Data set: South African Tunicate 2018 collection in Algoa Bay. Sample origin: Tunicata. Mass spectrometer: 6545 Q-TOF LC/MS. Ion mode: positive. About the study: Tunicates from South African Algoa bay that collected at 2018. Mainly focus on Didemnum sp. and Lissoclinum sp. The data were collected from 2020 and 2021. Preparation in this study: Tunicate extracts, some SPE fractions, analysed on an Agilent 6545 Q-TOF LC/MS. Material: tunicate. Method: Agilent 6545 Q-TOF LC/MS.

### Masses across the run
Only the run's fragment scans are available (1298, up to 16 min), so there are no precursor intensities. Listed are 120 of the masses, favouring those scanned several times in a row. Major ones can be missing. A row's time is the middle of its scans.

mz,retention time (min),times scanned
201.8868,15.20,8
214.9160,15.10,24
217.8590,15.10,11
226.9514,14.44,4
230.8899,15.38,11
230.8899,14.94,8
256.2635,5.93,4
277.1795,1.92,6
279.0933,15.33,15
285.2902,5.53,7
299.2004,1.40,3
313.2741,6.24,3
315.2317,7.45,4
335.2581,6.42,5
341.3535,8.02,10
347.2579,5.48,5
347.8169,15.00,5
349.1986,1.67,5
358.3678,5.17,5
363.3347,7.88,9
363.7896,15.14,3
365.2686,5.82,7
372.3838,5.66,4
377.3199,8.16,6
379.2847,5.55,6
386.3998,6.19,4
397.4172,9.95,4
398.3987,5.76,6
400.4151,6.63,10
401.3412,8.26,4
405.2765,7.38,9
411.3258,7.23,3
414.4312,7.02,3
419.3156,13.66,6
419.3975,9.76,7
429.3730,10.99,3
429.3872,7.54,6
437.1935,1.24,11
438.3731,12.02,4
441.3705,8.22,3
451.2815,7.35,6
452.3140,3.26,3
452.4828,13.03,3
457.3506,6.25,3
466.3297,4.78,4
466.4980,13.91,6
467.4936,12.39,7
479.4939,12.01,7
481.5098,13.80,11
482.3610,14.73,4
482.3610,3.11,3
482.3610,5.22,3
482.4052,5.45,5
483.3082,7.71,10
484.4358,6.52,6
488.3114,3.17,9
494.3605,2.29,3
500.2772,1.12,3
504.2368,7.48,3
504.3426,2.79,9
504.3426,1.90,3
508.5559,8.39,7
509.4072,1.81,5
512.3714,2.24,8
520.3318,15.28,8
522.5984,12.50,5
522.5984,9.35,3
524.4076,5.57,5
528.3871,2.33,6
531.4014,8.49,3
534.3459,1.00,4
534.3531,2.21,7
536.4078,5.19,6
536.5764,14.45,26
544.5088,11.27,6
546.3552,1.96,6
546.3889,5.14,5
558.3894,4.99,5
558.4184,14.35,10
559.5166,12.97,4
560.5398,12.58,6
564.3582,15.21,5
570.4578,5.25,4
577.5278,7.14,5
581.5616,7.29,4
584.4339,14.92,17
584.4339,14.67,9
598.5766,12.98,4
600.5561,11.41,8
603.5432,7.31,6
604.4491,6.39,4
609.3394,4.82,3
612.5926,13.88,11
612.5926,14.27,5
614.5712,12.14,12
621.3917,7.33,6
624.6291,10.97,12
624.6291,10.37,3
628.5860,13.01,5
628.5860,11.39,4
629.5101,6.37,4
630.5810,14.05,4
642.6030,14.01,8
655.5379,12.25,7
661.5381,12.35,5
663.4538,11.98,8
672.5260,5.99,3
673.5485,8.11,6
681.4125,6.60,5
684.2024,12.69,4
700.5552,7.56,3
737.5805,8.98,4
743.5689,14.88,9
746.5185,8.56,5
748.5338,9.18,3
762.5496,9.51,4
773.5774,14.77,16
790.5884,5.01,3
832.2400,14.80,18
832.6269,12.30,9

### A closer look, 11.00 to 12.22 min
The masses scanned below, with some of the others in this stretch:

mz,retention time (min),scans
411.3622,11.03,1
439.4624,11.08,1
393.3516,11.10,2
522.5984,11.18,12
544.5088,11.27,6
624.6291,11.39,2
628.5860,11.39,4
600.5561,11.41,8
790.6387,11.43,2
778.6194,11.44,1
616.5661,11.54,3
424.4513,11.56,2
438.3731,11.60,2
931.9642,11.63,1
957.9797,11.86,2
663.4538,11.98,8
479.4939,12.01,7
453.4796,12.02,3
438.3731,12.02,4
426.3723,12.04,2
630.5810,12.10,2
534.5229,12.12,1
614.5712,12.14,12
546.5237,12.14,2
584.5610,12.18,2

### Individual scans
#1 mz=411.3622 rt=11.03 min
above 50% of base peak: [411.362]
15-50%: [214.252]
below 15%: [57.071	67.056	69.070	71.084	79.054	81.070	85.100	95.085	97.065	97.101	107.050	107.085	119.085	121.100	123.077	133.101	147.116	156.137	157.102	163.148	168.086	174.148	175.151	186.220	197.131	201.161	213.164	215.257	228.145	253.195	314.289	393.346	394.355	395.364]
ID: Tentative composition C29H47O+.

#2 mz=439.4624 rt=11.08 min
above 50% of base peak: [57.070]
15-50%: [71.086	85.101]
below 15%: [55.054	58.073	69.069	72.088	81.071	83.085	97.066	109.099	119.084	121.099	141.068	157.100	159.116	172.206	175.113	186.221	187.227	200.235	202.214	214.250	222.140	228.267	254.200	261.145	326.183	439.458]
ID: Likely formula C28H58N2O ([M+H]+, ion C28H59N2O+). (p = 0.96).
Chance of each structure for C28H58N2O [M+H]+:
  CCCCCCCCCCCCCCCNC(=O)NCCCCCCCCCCCC (in silico): 10%
  CCCCCCCCCCCCCCCCNC(=O)NCCCCCCCCCCC (in silico): 5%
  not listed: 85%
Peak formulas, by exact mass:
  57.070 C4H9+
  71.086 C5H11+
  85.101 C6H13+
  186.221 C12H28N+
  439.458 precursor

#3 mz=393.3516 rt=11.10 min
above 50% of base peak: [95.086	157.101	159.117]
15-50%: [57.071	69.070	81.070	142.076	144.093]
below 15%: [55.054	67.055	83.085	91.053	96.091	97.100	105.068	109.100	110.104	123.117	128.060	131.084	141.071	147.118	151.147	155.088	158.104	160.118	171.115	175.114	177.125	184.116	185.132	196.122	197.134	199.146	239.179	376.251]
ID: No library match. Formula candidates: C29H45+, score 0.74. Assuming C29H45+: assigned ions: 239.179 C18H23+, 185.132 C14H17+, 159.117 C12H15+, 157.101 C12H13+, 147.118 C11H15+, 123.117 C9H15+, 95.086 C7H11+, 91.053 C7H7+, 83.085 C6H11+, 81.070 C6H9+, 69.070 C5H9+, 67.055 C5H7+, 57.071 C4H9+, 55.054 C4H7+.

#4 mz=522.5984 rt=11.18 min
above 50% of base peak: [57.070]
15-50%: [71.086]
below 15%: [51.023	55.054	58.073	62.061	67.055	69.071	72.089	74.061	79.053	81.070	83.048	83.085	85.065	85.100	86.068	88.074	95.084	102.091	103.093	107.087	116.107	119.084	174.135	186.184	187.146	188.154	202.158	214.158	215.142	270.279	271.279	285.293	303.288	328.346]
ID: Composition C36H76N+; not identified further. (p = 0.99). Class: Organonitrogen compounds.
Peak formulas, by exact mass:
  55.054 C4H7+
  57.070 C4H9+
  69.071 C5H9+
  71.086 C5H11+
  85.100 C6H13+

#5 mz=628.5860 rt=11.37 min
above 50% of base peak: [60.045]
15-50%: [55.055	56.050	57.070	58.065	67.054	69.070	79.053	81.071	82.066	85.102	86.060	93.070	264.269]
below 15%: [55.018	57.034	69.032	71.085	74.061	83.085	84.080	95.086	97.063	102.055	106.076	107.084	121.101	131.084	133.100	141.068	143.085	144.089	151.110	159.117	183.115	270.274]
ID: Tentatively the lipid Cer 38:0;O4 (C38H77NO5, [M+H]+). A better scan would help confirm this. (p = 0.70).
Peak formulas, by exact mass:
  55.018 C3H3O+
  55.055 C4H7+
  56.050 C3H6N+
  57.034 C3H5O+
  57.070 C4H9+
  58.065 C3H8N+
  60.045 C2H6NO+
  67.054 C5H7+
  69.070 C5H9+
  71.085 C5H11+
  74.061 C3H8NO+
  81.071 C6H9+
  82.066 C5H8N+
  83.085 C6H11+
  84.080 C5H10N+
  85.102 C6H13+
  86.060 C4H8NO+
  93.070 C7H9+
  95.086 C7H11+
  102.055 C4H8NO2+
  121.101 C9H13+
  143.085 C11H11+
  159.117 C12H15+
  264.269 C18H34N+

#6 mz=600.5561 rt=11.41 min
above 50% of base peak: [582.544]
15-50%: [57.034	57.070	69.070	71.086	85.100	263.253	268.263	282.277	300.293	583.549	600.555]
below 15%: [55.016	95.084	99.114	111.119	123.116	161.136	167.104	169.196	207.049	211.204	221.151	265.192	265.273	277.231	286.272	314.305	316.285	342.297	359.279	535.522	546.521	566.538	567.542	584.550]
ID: Composition C36H74NO5+; not identified further. (p = 0.90).
Peak formulas, by exact mass:
  57.034 C3H5O+
  57.070 C4H9+
  69.070 C5H9+
  71.086 C5H11+
  85.100 C6H13+
  123.116 C9H15+
  169.196 C12H25+
  211.204 C14H27O+
  268.263 C17H34NO+
  282.277 C18H36NO+
  314.305 C19H40NO2+
  316.285 C18H38NO3+
  359.279 C20H39O5+
  582.544 C36H72NO4+ (H2O lost)
  600.555 precursor

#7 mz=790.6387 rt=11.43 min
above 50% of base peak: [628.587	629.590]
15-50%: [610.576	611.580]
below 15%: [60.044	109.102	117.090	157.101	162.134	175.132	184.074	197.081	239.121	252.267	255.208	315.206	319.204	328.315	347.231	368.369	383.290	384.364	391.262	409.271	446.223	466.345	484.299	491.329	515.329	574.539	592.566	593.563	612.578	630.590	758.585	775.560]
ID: Likely the lipid HexCer 38:0;O4 (C44H87NO10, [M+H]+). (p = 0.75).
Peak formulas, by exact mass:
  60.044 C2H6NO+
  117.090 C6H13O2+
  197.081 C10H13O4+
  391.262 C27H35O2+
  592.566 C38H74NO3+
  593.563 C42H73O+
  610.576 C38H76NO4+
  628.587 C38H78NO5+

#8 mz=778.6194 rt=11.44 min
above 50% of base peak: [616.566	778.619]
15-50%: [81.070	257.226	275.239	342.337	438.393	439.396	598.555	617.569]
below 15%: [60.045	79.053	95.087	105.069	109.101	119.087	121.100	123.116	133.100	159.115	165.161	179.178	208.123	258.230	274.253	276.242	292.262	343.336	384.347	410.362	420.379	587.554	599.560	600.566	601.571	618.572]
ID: Tentative composition C46H84NO8+. (p = 0.75). Class: Sphingolipids.
Peak formulas, by exact mass:
  60.045 C2H6NO+
  79.053 C6H7+
  81.070 C6H9+
  105.069 C8H9+
  109.101 C8H13+
  123.116 C9H15+
  179.178 C13H23+
  257.226 C19H29+
  274.253 C19H32N+
  292.262 C19H34NO+
  342.337 C21H44NO2+
  343.336 C25H43+
  384.347 C23H46NO3+
  410.362 C25H48NO3+
  438.393 C27H52NO3+
  439.396 C31H51O+
  587.554 C43H71+
  598.555 C40H72NO2+
  601.571 C44H73+
  616.566 C40H74NO3+
  778.619 precursor

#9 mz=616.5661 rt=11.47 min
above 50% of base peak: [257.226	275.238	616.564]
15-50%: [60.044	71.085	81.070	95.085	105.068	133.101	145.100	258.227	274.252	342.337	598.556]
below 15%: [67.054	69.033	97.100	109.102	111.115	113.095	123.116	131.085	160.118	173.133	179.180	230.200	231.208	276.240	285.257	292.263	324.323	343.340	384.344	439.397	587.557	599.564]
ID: Tentative composition C40H74NO3+. (p = 0.63).
Peak formulas, by exact mass:
  60.044 C2H6NO+
  67.054 C5H7+
  69.033 C4H5O+
  71.085 C5H11+
  81.070 C6H9+
  95.085 C7H11+
  109.102 C8H13+
  113.095 C7H13O+
  123.116 C9H15+
  131.085 C10H11+
  133.101 C10H13+
  173.133 C13H17+
  179.180 C13H23+
  257.226 C19H29+
  274.252 C19H32N+
  275.238 C19H31O+
  285.257 C21H33+
  292.263 C19H34NO+
  342.337 C21H44NO2+
  598.556 C40H72NO2+ (H2O lost)
  616.564 precursor

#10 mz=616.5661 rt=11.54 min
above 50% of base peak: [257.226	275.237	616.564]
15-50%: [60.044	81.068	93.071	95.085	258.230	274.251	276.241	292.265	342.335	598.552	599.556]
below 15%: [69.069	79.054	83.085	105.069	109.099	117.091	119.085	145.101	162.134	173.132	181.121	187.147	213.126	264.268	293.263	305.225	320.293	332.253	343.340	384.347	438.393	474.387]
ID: Formula C40H73NO3 ([M+H]+), rings plus double bonds: 5. No structure assigned.
Peak formulas, by exact mass:
  60.044 C2H6NO+
  69.069 C5H9+
  79.054 C6H7+
  83.085 C6H11+
  93.071 C7H9+
  95.085 C7H11+
  105.069 C8H9+
  117.091 C6H13O2+
  119.085 C9H11+
  145.101 C11H13+
  173.132 C13H17+
  213.126 C15H17O+
  257.226 C19H29+
  264.268 C18H34N+
  275.237 C19H31O+
  292.265 C19H34NO+
  305.225 C23H29+
  320.293 C21H38NO+
  342.335 C21H44NO2+
  384.347 C23H46NO3+
  438.393 C27H52NO3+
  598.552 C40H72NO2+ (H2O lost)
  616.564 precursor

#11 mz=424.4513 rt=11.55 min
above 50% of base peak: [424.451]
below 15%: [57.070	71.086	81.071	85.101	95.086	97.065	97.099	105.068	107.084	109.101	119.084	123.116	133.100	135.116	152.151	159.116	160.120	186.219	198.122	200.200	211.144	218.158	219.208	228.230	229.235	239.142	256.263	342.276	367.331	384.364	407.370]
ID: Tentative composition C28H58NO+.

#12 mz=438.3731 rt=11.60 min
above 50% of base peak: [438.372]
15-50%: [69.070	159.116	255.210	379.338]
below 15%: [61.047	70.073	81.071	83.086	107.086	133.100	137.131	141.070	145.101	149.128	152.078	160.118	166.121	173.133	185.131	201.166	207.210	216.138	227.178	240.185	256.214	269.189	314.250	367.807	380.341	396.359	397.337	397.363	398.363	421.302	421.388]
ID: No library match. Formula candidates: C30H48NO+, score 0.57. Top candidate: [M+H]+ of C30H47NO. Assuming C30H48NO+: assigned product ions: 269.189 C19H25O+, 255.210 C19H27+, 216.138 C14H18NO+, 207.210 C15H27+, 173.133 C13H17+, 159.116 C12H15+, 145.101 C11H13+, 141.070 C11H9+, 107.086 C8H11+, 83.086 C6H11+, 81.071 C6H9+, 69.070 C5H9+.

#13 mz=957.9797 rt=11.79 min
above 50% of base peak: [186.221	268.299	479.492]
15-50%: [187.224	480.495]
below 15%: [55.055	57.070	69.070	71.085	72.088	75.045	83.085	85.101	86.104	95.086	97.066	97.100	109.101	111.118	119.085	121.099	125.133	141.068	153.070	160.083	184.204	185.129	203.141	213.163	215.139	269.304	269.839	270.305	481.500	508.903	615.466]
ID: Likely formula C31H62N2O ([2M+H]+, ion C62H125N4O2+). This ion alone may not settle the call. (p = 0.79).
Peak formulas, by exact mass:
  55.055 C4H7+
  57.070 C4H9+
  69.070 C5H9+
  71.085 C5H11+
  83.085 C6H11+
  85.101 C6H13+
  119.085 C9H11+
  186.221 C12H28N+
  268.299 C18H38N+
  479.492 C31H63N2O+

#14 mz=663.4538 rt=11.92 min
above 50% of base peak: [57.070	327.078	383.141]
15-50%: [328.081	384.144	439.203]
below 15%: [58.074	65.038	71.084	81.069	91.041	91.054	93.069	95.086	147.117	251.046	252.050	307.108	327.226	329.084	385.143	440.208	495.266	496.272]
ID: Likely formula C42H63O4P ([M+H]+, ion C42H64O4P+). (p = 0.97). Class: Organic phosphoric acids and derivatives.
Chance of each structure for C42H63O4P [M+H]+:
  Tris(2,4-di-tert-butylphenyl)phosphate, CC(C)(C)c1ccc(OP(=O)(Oc2ccc(C(C)(C)C)cc2C(C)(C)C)Oc2ccc(C(C)(C)C)cc2C(C)(C)C)c(C(C)(C)C)c1: 47%
  tris[2-(2,4,4-trimethylpentan-2-yl)phenyl] phosphate, CC(C)(C)CC(C)(C)c1ccccc1OP(=O)(Oc1ccccc1C(C)(C)CC(C)(C)C)Oc1ccccc1C(C)(C)CC(C)(C)C: 5%
  not listed: 48%
Peak formulas, by exact mass:
  57.070 C4H9+
  147.117 C11H15+
  251.046 C12H12O4P+
  327.078 C18H16O4P+
  383.141 C22H24O4P+
  439.203 C26H32O4P+
  495.266 C30H40O4P+

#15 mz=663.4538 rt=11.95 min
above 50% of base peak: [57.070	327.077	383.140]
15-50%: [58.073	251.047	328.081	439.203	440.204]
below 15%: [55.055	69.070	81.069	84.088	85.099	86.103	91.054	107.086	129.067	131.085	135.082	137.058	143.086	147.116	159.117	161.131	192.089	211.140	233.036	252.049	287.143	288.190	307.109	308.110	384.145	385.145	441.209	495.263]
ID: Likely formula C42H63O4P ([M+H]+, ion C42H64O4P+). (p = 0.95). Class: Organic phosphoric acids and derivatives.
Chance of each structure for C42H63O4P [M+H]+:
  Tris(2,4-di-tert-butylphenyl)phosphate, CC(C)(C)c1ccc(OP(=O)(Oc2ccc(C(C)(C)C)cc2C(C)(C)C)Oc2ccc(C(C)(C)C)cc2C(C)(C)C)c(C(C)(C)C)c1: 46%
  tris[2-(2,4,4-trimethylpentan-2-yl)phenyl] phosphate, CC(C)(C)CC(C)(C)c1ccccc1OP(=O)(Oc1ccccc1C(C)(C)CC(C)(C)C)Oc1ccccc1C(C)(C)CC(C)(C)C: 5%
  not listed: 49%
Peak formulas, by exact mass:
  57.070 C4H9+
  91.054 C7H7+
  107.086 C8H11+
  147.116 C11H15+
  159.117 C12H15+
  251.047 C12H12O4P+
  327.077 C18H16O4P+
  383.140 C22H24O4P+
  439.203 C26H32O4P+
  495.263 C30H40O4P+

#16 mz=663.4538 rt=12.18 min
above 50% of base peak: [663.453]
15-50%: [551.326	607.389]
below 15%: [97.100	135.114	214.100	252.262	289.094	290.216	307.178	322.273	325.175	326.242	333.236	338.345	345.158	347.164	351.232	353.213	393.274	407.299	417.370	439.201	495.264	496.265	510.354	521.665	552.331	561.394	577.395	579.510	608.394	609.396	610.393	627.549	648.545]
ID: Likely formula C42H63O4P ([M+H]+, ion C42H64O4P+). A better scan would help confirm this. (p = 0.90).
Chance of each structure for C42H63O4P [M+H]+:
  Tris(2,4-di-tert-butylphenyl)phosphate, CC(C)(C)c1ccc(OP(=O)(Oc2ccc(C(C)(C)C)cc2C(C)(C)C)Oc2ccc(C(C)(C)C)cc2C(C)(C)C)c(C(C)(C)C)c1: 8%
  tris(3,5-ditert-butylphenyl) phosphate, CC(C)(C)c1cc(OP(=O)(Oc2cc(C(C)(C)C)cc(C(C)(C)C)c2)Oc2cc(C(C)(C)C)cc(C(C)(C)C)c2)cc(C(C)(C)C)c1: 3%
  not listed: 89%
Peak formulas, by exact mass:
  495.264 C30H40O4P+
  551.326 C34H48O4P+
  607.389 C38H56O4P+ (C4H8 lost)
  663.453 precursor

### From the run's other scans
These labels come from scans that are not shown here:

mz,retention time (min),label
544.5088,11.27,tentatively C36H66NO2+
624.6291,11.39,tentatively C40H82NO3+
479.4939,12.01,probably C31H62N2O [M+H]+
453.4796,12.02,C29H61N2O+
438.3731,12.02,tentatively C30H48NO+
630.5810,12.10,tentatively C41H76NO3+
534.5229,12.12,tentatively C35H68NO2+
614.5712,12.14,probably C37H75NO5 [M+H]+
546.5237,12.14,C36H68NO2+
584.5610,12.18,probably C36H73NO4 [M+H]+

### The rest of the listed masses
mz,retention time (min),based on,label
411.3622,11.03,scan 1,tentatively C29H47O+
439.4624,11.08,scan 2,probably C28H58N2O [M+H]+
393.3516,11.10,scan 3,unknown
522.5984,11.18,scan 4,C36H76N+
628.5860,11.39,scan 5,"tentatively Cer 38:0;O4, C38H77NO5 [M+H]+"
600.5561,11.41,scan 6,C36H74NO5+
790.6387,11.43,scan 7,"likely HexCer 38:0;O4, C44H87NO10 [M+H]+"
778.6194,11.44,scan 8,tentatively C46H84NO8+
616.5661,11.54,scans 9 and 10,probably C40H73NO3 [M+H]+
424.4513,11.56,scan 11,tentatively C28H58NO+
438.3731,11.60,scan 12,unknown
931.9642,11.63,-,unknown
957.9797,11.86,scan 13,probably C31H62N2O [2M+H]+
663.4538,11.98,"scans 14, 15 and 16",probably C42H63O4P [M+H]+
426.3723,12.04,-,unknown